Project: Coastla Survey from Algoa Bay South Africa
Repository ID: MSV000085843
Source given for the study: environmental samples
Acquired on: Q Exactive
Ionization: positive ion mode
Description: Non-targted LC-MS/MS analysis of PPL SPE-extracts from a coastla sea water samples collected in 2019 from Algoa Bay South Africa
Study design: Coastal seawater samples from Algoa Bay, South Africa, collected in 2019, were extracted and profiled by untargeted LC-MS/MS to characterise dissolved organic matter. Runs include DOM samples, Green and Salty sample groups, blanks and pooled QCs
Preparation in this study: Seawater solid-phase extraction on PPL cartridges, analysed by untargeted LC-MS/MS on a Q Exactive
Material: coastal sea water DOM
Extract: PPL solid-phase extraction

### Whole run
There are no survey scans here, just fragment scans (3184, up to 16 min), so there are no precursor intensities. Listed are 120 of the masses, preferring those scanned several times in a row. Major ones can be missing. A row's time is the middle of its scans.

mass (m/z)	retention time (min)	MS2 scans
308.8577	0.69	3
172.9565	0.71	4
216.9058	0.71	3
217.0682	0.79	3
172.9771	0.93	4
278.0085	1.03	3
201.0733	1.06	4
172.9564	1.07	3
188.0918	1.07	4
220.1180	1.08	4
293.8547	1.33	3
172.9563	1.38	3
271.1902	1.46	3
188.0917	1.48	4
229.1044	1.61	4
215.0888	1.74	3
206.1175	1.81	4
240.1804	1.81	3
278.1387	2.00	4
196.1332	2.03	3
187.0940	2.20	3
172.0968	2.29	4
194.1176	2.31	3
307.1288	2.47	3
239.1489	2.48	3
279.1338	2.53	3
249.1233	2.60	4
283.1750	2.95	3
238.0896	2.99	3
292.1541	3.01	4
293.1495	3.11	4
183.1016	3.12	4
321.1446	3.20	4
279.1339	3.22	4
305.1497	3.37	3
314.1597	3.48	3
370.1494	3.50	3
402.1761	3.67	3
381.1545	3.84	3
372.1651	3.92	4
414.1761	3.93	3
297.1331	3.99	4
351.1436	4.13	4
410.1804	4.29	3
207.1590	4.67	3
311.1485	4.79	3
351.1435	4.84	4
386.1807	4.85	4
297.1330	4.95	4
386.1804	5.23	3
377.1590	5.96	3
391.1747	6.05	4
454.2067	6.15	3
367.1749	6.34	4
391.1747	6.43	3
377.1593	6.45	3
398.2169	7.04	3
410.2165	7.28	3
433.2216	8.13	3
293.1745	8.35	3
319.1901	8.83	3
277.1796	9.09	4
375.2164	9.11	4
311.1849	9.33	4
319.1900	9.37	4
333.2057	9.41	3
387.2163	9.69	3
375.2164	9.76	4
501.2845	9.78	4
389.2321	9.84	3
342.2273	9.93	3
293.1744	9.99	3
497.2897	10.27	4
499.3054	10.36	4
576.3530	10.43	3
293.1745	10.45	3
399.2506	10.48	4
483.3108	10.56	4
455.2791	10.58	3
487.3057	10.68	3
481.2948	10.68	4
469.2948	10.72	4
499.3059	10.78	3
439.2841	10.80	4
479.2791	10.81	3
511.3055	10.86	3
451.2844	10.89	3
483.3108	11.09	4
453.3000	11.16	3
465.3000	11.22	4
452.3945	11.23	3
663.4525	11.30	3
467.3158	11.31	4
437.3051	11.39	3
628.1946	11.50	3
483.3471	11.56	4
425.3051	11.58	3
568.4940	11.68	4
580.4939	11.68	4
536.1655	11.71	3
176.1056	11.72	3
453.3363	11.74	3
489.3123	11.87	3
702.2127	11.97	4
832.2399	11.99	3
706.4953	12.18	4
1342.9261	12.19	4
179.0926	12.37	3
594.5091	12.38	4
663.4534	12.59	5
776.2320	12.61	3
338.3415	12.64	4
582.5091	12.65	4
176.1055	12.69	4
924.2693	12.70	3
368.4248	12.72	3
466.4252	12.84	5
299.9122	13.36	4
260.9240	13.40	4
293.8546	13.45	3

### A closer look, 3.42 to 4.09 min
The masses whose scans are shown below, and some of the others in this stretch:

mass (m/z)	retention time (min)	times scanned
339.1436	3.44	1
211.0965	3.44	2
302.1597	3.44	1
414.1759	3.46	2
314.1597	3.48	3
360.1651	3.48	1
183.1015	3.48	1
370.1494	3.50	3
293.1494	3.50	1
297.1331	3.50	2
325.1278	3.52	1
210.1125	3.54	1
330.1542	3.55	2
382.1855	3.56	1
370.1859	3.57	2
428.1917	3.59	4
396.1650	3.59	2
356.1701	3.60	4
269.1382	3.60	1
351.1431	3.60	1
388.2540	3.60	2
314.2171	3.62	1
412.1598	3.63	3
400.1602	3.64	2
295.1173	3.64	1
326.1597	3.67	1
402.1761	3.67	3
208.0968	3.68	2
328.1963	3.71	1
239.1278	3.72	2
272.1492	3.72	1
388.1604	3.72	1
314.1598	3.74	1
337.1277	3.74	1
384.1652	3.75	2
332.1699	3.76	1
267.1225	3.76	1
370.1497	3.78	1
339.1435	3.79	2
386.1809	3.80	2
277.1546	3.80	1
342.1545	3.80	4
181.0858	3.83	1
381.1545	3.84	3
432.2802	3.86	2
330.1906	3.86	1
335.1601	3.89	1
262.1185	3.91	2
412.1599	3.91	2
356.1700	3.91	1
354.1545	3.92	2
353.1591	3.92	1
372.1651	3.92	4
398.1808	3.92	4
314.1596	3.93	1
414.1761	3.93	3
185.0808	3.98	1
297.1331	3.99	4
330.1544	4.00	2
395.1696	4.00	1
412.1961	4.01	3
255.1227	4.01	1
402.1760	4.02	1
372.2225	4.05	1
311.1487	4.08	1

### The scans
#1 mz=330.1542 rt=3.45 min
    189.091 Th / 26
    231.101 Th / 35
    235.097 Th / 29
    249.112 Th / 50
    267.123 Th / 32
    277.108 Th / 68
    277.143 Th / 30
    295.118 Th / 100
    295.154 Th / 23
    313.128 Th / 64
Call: Ion C15H24NO7+, likely [M+NH4]+ of C15H20O7; structure open.
Fragment ions: 313.128 = C15H21O7+; 295.118 = C15H19O6+; 277.108 = C15H17O5+; 267.123 = C14H19O5+; 249.112 = C14H17O4+; 235.097 = C13H15O4+; 231.101 = C14H15O3+; 189.091 = C12H13O2+

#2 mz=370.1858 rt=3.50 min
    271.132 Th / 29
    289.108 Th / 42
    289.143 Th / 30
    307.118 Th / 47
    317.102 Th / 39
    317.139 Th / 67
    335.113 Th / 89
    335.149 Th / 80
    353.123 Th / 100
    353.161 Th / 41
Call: Ion C18H28NO7+, likely [M+NH4]+ of C18H24O7; structure open.
Fragment ions: 353.161 = C18H25O7+; 335.149 = C18H23O6+; 317.139 = C18H21O5+; 307.118 = C16H19O6+; 289.143 = C17H21O4+; 289.108 = C16H17O5+

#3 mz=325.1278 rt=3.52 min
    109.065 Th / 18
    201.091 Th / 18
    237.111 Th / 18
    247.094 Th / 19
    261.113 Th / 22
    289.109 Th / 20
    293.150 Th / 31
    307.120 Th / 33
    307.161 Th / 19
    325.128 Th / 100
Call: Ion C16H21O7+, likely [M+H]+ of C16H20O7; structure open.
Fragment ions: 325.128 = C16H21O7+ precursor; 261.113 = C15H17O4+; 201.091 = C13H13O2+; 109.065 = C7H9O+

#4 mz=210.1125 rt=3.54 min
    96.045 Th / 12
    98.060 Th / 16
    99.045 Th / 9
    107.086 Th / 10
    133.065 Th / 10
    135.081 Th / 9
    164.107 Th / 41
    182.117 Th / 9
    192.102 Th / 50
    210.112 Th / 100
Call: Ion C11H16NO3+, likely [M+H]+ of C11H15NO3; structure open.
Fragment ions: 210.112 = C11H16NO3+ precursor; 192.102 = C11H14NO2+; 182.117 = C10H16NO2+; 164.107 = C10H14NO+; 133.065 = C9H9O+; 107.086 = C8H11+; 99.045 = C5H7O2+; 98.060 = C5H8NO+; 96.045 = C5H6NO+
Chance of each structure for C11H15NO3 [M+H]+: CN1C(=O)C2(C)C3CCC(O3)C2(C)C1=O, p=0.39; C=CC1C(O)OC=C2C(=O)N(C)CCC21, p=0.10; 1-methyl-2-oxo-1-azaspiro[4.5]dec-6-ene-9-carboxylic acid, CN1C(=O)CCC12C=CCC(C(=O)O)C2, p=0.04; something else, p=0.47

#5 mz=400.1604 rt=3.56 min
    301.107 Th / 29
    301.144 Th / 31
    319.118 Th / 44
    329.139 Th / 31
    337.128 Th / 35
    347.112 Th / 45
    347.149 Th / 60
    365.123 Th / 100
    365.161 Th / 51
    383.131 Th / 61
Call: Ion C18H26NO9+, likely [M+NH4]+ of C18H22O9; structure open.
Fragment ions: 365.123 = C18H21O8+; 347.112 = C18H19O7+; 337.128 = C17H21O7+; 319.118 = C17H19O6+; 301.107 = C17H17O5+

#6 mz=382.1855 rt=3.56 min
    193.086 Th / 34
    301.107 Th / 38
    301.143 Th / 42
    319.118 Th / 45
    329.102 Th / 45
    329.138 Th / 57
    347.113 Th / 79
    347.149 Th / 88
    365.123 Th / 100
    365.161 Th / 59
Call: Neutral losses: NH3 to 365.161, H2O + NH3 to 347.149. No formula scored well. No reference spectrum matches.

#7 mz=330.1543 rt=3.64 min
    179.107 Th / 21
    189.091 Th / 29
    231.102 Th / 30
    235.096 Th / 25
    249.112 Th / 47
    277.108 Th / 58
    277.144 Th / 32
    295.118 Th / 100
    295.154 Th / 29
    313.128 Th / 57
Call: Composition C15H24NO7+; not identified further.
Fragment ions: 313.128 = C15H21O7+; 295.118 = C15H19O6+; 277.108 = C15H17O5+; 249.112 = C14H17O4+; 235.096 = C13H15O4+; 231.102 = C14H15O3+; 189.091 = C12H13O2+; 179.107 = C11H15O2+

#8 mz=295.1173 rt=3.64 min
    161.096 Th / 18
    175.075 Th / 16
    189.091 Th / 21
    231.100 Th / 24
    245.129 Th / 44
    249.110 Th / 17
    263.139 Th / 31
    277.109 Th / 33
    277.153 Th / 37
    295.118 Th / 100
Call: No formula scored well. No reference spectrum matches.

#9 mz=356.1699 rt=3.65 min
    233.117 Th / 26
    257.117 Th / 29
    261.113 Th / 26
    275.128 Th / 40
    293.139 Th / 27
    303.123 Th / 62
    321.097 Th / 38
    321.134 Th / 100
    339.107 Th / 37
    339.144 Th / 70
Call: Ion C17H26NO7+, likely [M+NH4]+ of C17H22O7; structure open.
Fragment ions: 339.144 = C17H23O7+; 321.134 = C17H21O6+; 303.123 = C17H19O5+; 293.139 = C16H21O5+; 275.128 = C16H19O4+; 261.113 = C15H17O4+; 257.117 = C16H17O3+; 233.117 = C14H17O3+

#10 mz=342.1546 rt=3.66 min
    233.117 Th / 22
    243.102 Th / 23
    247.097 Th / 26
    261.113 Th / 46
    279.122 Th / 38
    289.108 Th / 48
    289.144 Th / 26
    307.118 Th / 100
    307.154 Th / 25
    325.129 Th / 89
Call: Ion C16H24NO7+, likely [M+NH4]+ of C16H20O7; structure open.
Fragment ions: 325.129 = C16H21O7+; 307.118 = C16H19O6+; 289.108 = C16H17O5+; 261.113 = C15H17O4+; 247.097 = C14H15O4+; 243.102 = C15H15O3+; 233.117 = C14H17O3+

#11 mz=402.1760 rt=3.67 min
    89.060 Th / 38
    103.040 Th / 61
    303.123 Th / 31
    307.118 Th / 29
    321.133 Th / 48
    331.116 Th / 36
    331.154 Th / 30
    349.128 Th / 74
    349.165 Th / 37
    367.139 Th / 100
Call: Ion C18H28NO9+, likely [M+NH4]+ of C18H24O9; structure open.
Fragment ions: 367.139 = C18H23O8+; 349.128 = C18H21O7+; 321.133 = C17H21O6+; 307.118 = C16H19O6+; 303.123 = C17H19O5+; 103.040 = C4H7O3+; 89.060 = C4H9O2+

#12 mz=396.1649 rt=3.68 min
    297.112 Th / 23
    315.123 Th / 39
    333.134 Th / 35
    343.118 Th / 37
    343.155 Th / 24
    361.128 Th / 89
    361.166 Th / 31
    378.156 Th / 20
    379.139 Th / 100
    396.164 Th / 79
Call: Composition C19H26NO8+; not identified further.
Fragment ions: 396.164 = C19H26NO8+ precursor; 379.139 = C19H23O8+; 378.156 = C19H24NO7+; 361.128 = C19H21O7+; 343.118 = C19H19O6+; 333.134 = C18H21O6+; 315.123 = C18H19O5+; 297.112 = C18H17O4+

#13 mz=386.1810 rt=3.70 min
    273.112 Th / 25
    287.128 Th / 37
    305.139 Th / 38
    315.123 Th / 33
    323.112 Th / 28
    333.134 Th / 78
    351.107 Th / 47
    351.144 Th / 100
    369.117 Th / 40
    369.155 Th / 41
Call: Ion C18H28NO8+, likely [M+NH4]+ of C18H24O8; structure open.
Fragment ions: 369.155 = C18H25O8+; 351.144 = C18H23O7+; 333.134 = C18H21O6+; 323.112 = C16H19O7+; 315.123 = C18H19O5+; 305.139 = C17H21O5+; 287.128 = C17H19O4+; 273.112 = C16H17O4+

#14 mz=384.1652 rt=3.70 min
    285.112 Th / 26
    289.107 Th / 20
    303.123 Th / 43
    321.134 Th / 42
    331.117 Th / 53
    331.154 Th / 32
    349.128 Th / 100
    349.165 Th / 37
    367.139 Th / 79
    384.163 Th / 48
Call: Ion C18H26NO8+, likely [M+NH4]+ of C18H22O8; structure open.
Fragment ions: 384.163 = C18H26NO8+ precursor; 367.139 = C18H23O8+; 349.128 = C18H21O7+; 331.117 = C18H19O6+; 321.134 = C17H21O6+; 303.123 = C17H19O5+; 289.107 = C16H17O5+; 285.112 = C17H17O4+

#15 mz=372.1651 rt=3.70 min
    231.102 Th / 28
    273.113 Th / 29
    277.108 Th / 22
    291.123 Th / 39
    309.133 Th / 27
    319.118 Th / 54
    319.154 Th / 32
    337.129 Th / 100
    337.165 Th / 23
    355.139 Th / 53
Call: Ion C17H26NO8+, likely [M+NH4]+ of C17H22O8; structure open.
Fragment ions: 355.139 = C17H23O8+; 337.129 = C17H21O7+; 319.118 = C17H19O6+; 309.133 = C16H21O6+; 291.123 = C16H19O5+; 277.108 = C15H17O5+; 273.113 = C16H17O4+; 231.102 = C14H15O3+

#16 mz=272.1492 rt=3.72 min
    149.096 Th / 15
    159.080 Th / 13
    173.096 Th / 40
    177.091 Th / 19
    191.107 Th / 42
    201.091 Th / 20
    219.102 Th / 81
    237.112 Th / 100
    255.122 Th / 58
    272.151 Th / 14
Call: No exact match. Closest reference: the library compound, C=C1C(=O)OC2C1CCC(C)C1(CCC(=O)O1)C2(C)O ([M+NH4]+ 298.1649), shifted by -26.0157 (-C2H2). Formula C13H18O5, [M+NH4]+. Treat the relationship as a lead only.
Fragment ions: 272.151 = C13H22NO5+ precursor; 255.122 = C13H19O5+; 237.112 = C13H17O4+; 219.102 = C13H15O3+; 201.091 = C13H13O2+; 191.107 = C12H15O2+; 177.091 = C11H13O2+; 159.080 = C11H11O+

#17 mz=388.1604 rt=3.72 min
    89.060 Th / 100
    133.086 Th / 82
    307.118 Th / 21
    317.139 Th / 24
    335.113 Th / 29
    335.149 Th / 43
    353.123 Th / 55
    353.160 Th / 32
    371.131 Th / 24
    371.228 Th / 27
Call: Ion C17H26NO9+, likely [M+NH4]+ of C17H22O9; structure open.
Fragment ions: 353.123 = C17H21O8+; 335.113 = C17H19O7+; 307.118 = C16H19O6+; 89.060 = C4H9O2+

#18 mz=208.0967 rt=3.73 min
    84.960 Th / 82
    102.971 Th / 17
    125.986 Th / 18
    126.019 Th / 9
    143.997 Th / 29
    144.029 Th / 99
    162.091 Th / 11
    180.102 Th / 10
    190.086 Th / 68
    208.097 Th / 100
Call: Ion formula probably C11H14NO3+. Some main peaks are unassigned, so the spectrum may be mixed.

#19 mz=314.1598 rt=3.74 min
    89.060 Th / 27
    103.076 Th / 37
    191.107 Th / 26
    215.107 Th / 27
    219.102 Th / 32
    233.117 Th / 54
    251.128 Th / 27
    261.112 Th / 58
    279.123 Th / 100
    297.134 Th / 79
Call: Ion C15H24NO6+, likely [M+NH4]+ of C15H20O6; structure open.
Fragment ions: 297.134 = C15H21O6+; 279.123 = C15H19O5+; 261.112 = C15H17O4+; 251.128 = C14H19O4+; 233.117 = C14H17O3+; 219.102 = C13H15O3+; 215.107 = C14H15O2+; 191.107 = C12H15O2+; 103.076 = C5H11O2+; 89.060 = C4H9O2+

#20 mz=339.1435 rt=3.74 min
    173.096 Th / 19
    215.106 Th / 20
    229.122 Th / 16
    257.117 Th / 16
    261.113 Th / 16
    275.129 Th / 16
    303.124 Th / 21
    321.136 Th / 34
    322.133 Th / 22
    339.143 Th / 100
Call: Ion formula probably C17H23O7+.
Fragment ions: 339.143 = C17H23O7+ precursor; 275.129 = C16H19O4+; 261.113 = C15H17O4+; 257.117 = C16H17O3+; 229.122 = C15H17O2+; 215.106 = C14H15O2+

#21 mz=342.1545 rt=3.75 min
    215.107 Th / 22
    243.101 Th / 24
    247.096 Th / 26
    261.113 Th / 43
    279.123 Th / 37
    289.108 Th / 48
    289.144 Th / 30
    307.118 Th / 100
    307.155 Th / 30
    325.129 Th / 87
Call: Ion C16H24NO7+, likely [M+NH4]+ of C16H20O7; structure open.
Fragment ions: 325.129 = C16H21O7+; 307.118 = C16H19O6+; 289.108 = C16H17O5+; 279.123 = C15H19O5+; 261.113 = C15H17O4+; 247.096 = C14H15O4+; 243.101 = C15H15O3+; 215.107 = C14H15O2+

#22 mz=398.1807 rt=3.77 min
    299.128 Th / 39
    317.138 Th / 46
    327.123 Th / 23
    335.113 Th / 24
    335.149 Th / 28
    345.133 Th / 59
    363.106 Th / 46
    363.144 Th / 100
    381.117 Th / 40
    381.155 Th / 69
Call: Ion C19H28NO8+, likely [M+NH4]+ of C19H24O8; structure open.
Fragment ions: 381.155 = C19H25O8+; 363.144 = C19H23O7+; 345.133 = C19H21O6+; 335.149 = C18H23O6+; 335.113 = C17H19O7+; 327.123 = C19H19O5+; 317.138 = C18H21O5+; 299.128 = C18H19O4+

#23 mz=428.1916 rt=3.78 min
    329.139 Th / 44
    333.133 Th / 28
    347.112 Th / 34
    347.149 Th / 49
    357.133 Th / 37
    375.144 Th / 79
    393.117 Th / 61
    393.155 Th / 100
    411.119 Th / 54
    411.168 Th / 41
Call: Ion C20H30NO9+, likely [M+NH4]+ of C20H26O9; structure open.
Fragment ions: 393.155 = C20H25O8+; 375.144 = C20H23O7+; 357.133 = C20H21O6+; 347.149 = C19H23O6+; 347.112 = C18H19O7+; 333.133 = C18H21O6+; 329.139 = C19H21O5+

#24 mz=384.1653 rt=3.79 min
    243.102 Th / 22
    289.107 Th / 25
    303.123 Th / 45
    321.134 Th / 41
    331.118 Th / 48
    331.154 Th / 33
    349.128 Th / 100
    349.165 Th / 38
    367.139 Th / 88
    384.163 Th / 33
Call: Ion C18H26NO8+, likely [M+NH4]+ of C18H22O8; structure open.
Fragment ions: 384.163 = C18H26NO8+ precursor; 367.139 = C18H23O8+; 349.128 = C18H21O7+; 331.118 = C18H19O6+; 321.134 = C17H21O6+; 303.123 = C17H19O5+; 289.107 = C16H17O5+; 243.102 = C15H15O3+

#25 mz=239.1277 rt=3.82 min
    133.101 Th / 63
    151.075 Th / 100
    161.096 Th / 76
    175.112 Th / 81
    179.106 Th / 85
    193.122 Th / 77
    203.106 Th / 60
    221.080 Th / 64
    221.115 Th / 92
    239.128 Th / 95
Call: Ion formula probably C13H19O4+. Possibly formed in the source.
Fragment ions: 239.128 = C13H19O4+ precursor; 203.106 = C13H15O2+; 193.122 = C12H17O2+; 179.106 = C11H15O2+; 151.075 = C9H11O2+

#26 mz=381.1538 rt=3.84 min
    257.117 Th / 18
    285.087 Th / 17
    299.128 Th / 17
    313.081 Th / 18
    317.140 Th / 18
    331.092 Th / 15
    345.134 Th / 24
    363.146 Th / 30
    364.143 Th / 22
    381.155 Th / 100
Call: Composition C19H25O8+; not identified further.
Fragment ions: 381.155 = C19H25O8+ precursor; 345.134 = C19H21O6+; 299.128 = C18H19O4+
Chance of each structure for C19H24O8 [M+H]+: Cedronolactone E, CC1C(O)C2=C3C(C)(CC4OC(=O)C(O)C1C34CO)C1OC(=O)CC1(C)O2, p=0.13; something else, p=0.87

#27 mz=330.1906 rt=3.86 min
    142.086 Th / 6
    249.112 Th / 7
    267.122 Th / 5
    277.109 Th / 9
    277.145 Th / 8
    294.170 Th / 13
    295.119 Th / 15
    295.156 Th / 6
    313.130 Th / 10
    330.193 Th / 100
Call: Composition C16H28NO6+; not identified further.
Fragment ions: 330.193 = C16H28NO6+ precursor; 294.170 = C16H24NO4+; 267.122 = C14H19O5+; 249.112 = C14H17O4+

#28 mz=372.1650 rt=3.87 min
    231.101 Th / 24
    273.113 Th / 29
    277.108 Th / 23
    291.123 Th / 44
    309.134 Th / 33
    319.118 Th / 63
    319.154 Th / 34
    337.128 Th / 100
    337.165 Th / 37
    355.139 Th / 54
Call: Ion C17H26NO8+, likely [M+NH4]+ of C17H22O8; structure open.
Fragment ions: 355.139 = C17H23O8+; 337.128 = C17H21O7+; 319.118 = C17H19O6+; 309.134 = C16H21O6+; 291.123 = C16H19O5+; 277.108 = C15H17O5+; 273.113 = C16H17O4+; 231.101 = C14H15O3+

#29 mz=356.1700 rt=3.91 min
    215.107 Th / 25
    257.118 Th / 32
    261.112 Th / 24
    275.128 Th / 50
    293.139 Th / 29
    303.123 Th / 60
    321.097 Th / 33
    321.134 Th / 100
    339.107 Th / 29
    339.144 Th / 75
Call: Ion C17H26NO7+, likely [M+NH4]+ of C17H22O7; structure open.
Fragment ions: 339.144 = C17H23O7+; 321.134 = C17H21O6+; 303.123 = C17H19O5+; 293.139 = C16H21O5+; 275.128 = C16H19O4+; 261.112 = C15H17O4+; 257.118 = C16H17O3+; 215.107 = C14H15O2+

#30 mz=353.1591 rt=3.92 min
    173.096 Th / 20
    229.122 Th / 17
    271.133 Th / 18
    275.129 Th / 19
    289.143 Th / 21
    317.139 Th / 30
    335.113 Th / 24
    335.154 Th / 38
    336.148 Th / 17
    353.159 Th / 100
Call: Ion formula probably C18H25O7+.
Fragment ions: 353.159 = C18H25O7+ precursor; 317.139 = C18H21O5+; 289.143 = C17H21O4+; 271.133 = C17H19O3+; 229.122 = C15H17O2+

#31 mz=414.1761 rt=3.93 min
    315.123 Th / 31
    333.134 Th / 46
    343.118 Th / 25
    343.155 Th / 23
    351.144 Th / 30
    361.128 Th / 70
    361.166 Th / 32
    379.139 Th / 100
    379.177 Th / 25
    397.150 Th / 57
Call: Ion C19H28NO9+, likely [M+NH4]+ of C19H24O9; structure open.
Fragment ions: 397.150 = C19H25O9+; 379.139 = C19H23O8+; 361.128 = C19H21O7+; 351.144 = C18H23O7+; 343.118 = C19H19O6+; 333.134 = C18H21O6+; 315.123 = C18H19O5+

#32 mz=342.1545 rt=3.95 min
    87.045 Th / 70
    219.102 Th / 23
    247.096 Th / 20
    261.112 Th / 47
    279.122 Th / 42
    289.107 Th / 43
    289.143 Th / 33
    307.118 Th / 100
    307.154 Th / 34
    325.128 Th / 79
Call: Ion C16H24NO7+, likely [M+NH4]+ of C16H20O7; structure open.
Fragment ions: 325.128 = C16H21O7+; 307.118 = C16H19O6+; 289.107 = C16H17O5+; 279.122 = C15H19O5+; 261.112 = C15H17O4+; 247.096 = C14H15O4+; 219.102 = C13H15O3+; 87.045 = C4H7O2+

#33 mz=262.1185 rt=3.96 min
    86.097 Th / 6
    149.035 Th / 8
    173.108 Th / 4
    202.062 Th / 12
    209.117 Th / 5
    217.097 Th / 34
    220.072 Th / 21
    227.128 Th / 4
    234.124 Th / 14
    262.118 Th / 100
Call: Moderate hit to Imazapyr, C1(=O)NC(c2ncccc2C(=O)O)=NC1(C)C(C)C; C13H15N3O3 as [M+H]+. The formula is firmer than the structure.
Fragment ions: 262.118 = C13H16N3O3+ precursor; 234.124 = C12H16N3O2+; 220.072 = C10H10N3O3+; 217.097 = C12H13N2O2+; 202.062 = C10H8N3O2+; 149.035 = C7H5N2O2+; 86.097 = C5H12N+

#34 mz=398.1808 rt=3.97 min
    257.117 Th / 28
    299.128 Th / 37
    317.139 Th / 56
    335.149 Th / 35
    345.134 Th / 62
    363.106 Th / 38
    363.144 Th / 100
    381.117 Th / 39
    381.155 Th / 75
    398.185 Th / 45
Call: Ion C19H28NO8+, likely [M+NH4]+ of C19H24O8; structure open.
Fragment ions: 398.185 = C19H28NO8+ precursor; 381.155 = C19H25O8+; 363.144 = C19H23O7+; 345.134 = C19H21O6+; 335.149 = C18H23O6+; 317.139 = C18H21O5+; 299.128 = C18H19O4+; 257.117 = C16H17O3+

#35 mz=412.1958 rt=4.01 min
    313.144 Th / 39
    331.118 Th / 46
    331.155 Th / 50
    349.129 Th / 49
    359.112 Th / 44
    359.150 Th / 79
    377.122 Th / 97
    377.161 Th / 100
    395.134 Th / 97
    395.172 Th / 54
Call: Ion C20H30NO8+, likely [M+NH4]+ of C20H26O8; structure open.
Fragment ions: 395.172 = C20H27O8+; 377.161 = C20H25O7+; 359.150 = C20H23O6+; 349.129 = C18H21O7+; 331.155 = C19H23O5+; 331.118 = C18H19O6+; 313.144 = C19H21O4+

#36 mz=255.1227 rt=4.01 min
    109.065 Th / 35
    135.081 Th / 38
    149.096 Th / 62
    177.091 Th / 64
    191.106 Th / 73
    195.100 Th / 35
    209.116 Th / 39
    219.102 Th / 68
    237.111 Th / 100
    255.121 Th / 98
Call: Neutral losses: 2 H2O to 219.102, CH2O2 + H2O to 191.106, C6H10O4 to 109.065. By mass alone: 109.065 C7H9O+. No formula scored well. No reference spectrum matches.

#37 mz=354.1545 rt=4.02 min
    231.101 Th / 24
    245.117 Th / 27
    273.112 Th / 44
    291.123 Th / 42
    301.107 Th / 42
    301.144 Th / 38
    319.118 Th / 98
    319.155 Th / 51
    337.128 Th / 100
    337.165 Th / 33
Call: Neutral losses: NH3 to 337.128, H2O + NH3 to 319.118. No formula scored well. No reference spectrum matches.

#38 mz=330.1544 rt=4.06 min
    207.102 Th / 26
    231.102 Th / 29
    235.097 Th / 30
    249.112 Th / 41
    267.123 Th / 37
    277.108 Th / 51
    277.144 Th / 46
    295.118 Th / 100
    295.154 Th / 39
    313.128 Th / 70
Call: Ion C15H24NO7+, likely [M+NH4]+ of C15H20O7; structure open. A better scan would help confirm this.
Fragment ions: 313.128 = C15H21O7+; 295.118 = C15H19O6+; 277.108 = C15H17O5+; 267.123 = C14H19O5+; 249.112 = C14H17O4+; 235.097 = C13H15O4+; 231.102 = C14H15O3+; 207.102 = C12H15O3+

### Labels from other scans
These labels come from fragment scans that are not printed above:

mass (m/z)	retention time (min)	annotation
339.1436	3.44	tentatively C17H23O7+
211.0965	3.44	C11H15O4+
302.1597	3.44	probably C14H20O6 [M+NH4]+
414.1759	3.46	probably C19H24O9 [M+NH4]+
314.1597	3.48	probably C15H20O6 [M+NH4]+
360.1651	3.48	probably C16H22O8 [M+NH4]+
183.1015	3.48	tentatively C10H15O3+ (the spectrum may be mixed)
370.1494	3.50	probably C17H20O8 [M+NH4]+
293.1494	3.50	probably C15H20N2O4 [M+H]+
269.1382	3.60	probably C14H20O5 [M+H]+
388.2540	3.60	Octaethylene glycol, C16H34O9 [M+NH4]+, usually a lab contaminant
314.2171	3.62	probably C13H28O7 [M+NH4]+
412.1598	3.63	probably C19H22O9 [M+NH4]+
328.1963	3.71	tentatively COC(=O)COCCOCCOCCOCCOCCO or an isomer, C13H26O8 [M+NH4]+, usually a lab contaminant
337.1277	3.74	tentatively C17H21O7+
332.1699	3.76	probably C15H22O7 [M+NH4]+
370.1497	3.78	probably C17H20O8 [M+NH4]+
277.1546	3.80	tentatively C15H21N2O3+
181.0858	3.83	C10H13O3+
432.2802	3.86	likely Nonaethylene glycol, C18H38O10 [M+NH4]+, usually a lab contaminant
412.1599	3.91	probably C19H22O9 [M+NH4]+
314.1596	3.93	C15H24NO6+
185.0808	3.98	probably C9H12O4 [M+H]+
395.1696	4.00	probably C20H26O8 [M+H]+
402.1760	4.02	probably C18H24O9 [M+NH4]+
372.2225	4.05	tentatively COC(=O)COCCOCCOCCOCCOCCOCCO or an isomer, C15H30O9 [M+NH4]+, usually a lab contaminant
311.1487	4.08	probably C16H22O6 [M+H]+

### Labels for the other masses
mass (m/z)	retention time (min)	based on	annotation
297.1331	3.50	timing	probably [M+H]+ of the molecule that gives 314.1597 (C15H20O6)
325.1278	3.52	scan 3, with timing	probably [M+H-H2O]+ of the molecule that gives 360.1651 (C16H22O8)
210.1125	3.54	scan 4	probably C11H15NO3 [M+H]+
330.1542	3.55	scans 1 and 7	probably C15H20O7 [M+NH4]+
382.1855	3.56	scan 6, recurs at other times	no label (perhaps background, or a peak's tail)
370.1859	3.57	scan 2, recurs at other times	probably C18H24O7 [M+NH4]+ (perhaps background, or a peak's tail)
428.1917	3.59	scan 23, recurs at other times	probably C20H26O9 [M+NH4]+ (perhaps background, or a peak's tail)
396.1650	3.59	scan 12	C19H26NO8+
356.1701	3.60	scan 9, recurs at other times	probably C17H22O7 [M+NH4]+ (perhaps background, or a peak's tail)
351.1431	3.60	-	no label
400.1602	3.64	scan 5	probably C18H22O9 [M+NH4]+
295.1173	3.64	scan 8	no label
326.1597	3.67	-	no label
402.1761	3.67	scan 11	probably C18H24O9 [M+NH4]+
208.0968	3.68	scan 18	tentatively C11H14NO3+ (the spectrum may be mixed)
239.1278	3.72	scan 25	tentatively C13H19O4+
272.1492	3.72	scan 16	probably C13H18O5 [M+NH4]+
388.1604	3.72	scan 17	probably C17H22O9 [M+NH4]+
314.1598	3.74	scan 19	probably C15H20O6 [M+NH4]+
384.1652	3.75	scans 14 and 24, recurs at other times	probably C18H22O8 [M+NH4]+ (perhaps background, or a peak's tail)
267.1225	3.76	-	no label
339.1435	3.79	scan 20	tentatively C17H23O7+
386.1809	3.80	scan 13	probably C18H24O8 [M+NH4]+
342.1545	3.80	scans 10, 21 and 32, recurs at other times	probably C16H20O7 [M+NH4]+ (perhaps background, or a peak's tail)
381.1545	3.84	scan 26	C19H25O8+
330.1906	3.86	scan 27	C16H28NO6+
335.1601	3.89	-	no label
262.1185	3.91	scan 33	tentatively Imazapyr or an isomer, C13H15N3O3 [M+H]+
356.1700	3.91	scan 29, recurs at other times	probably C17H22O7 [M+NH4]+ (perhaps background, or a peak's tail)
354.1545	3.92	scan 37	no label
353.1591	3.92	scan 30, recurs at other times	tentatively C18H25O7+ (perhaps background, or a peak's tail)
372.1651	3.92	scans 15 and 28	probably C17H22O8 [M+NH4]+
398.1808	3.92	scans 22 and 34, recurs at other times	probably C19H24O8 [M+NH4]+ (perhaps background, or a peak's tail)
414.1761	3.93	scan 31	probably C19H24O9 [M+NH4]+
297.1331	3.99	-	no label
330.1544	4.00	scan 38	probably C15H20O7 [M+NH4]+
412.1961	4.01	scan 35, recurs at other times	probably C20H26O8 [M+NH4]+ (perhaps background, or a peak's tail)
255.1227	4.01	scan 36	no label

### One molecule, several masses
- At 3.48 min, 2 masses probably come from one molecule, C15H20O6: 314.1597 [M+NH4]+ and 297.1331 [M+H]+.
- At 3.48 min, 2 masses probably come from one molecule, C16H22O8: 360.1651 [M+NH4]+ and 325.1278 [M+H-H2O]+.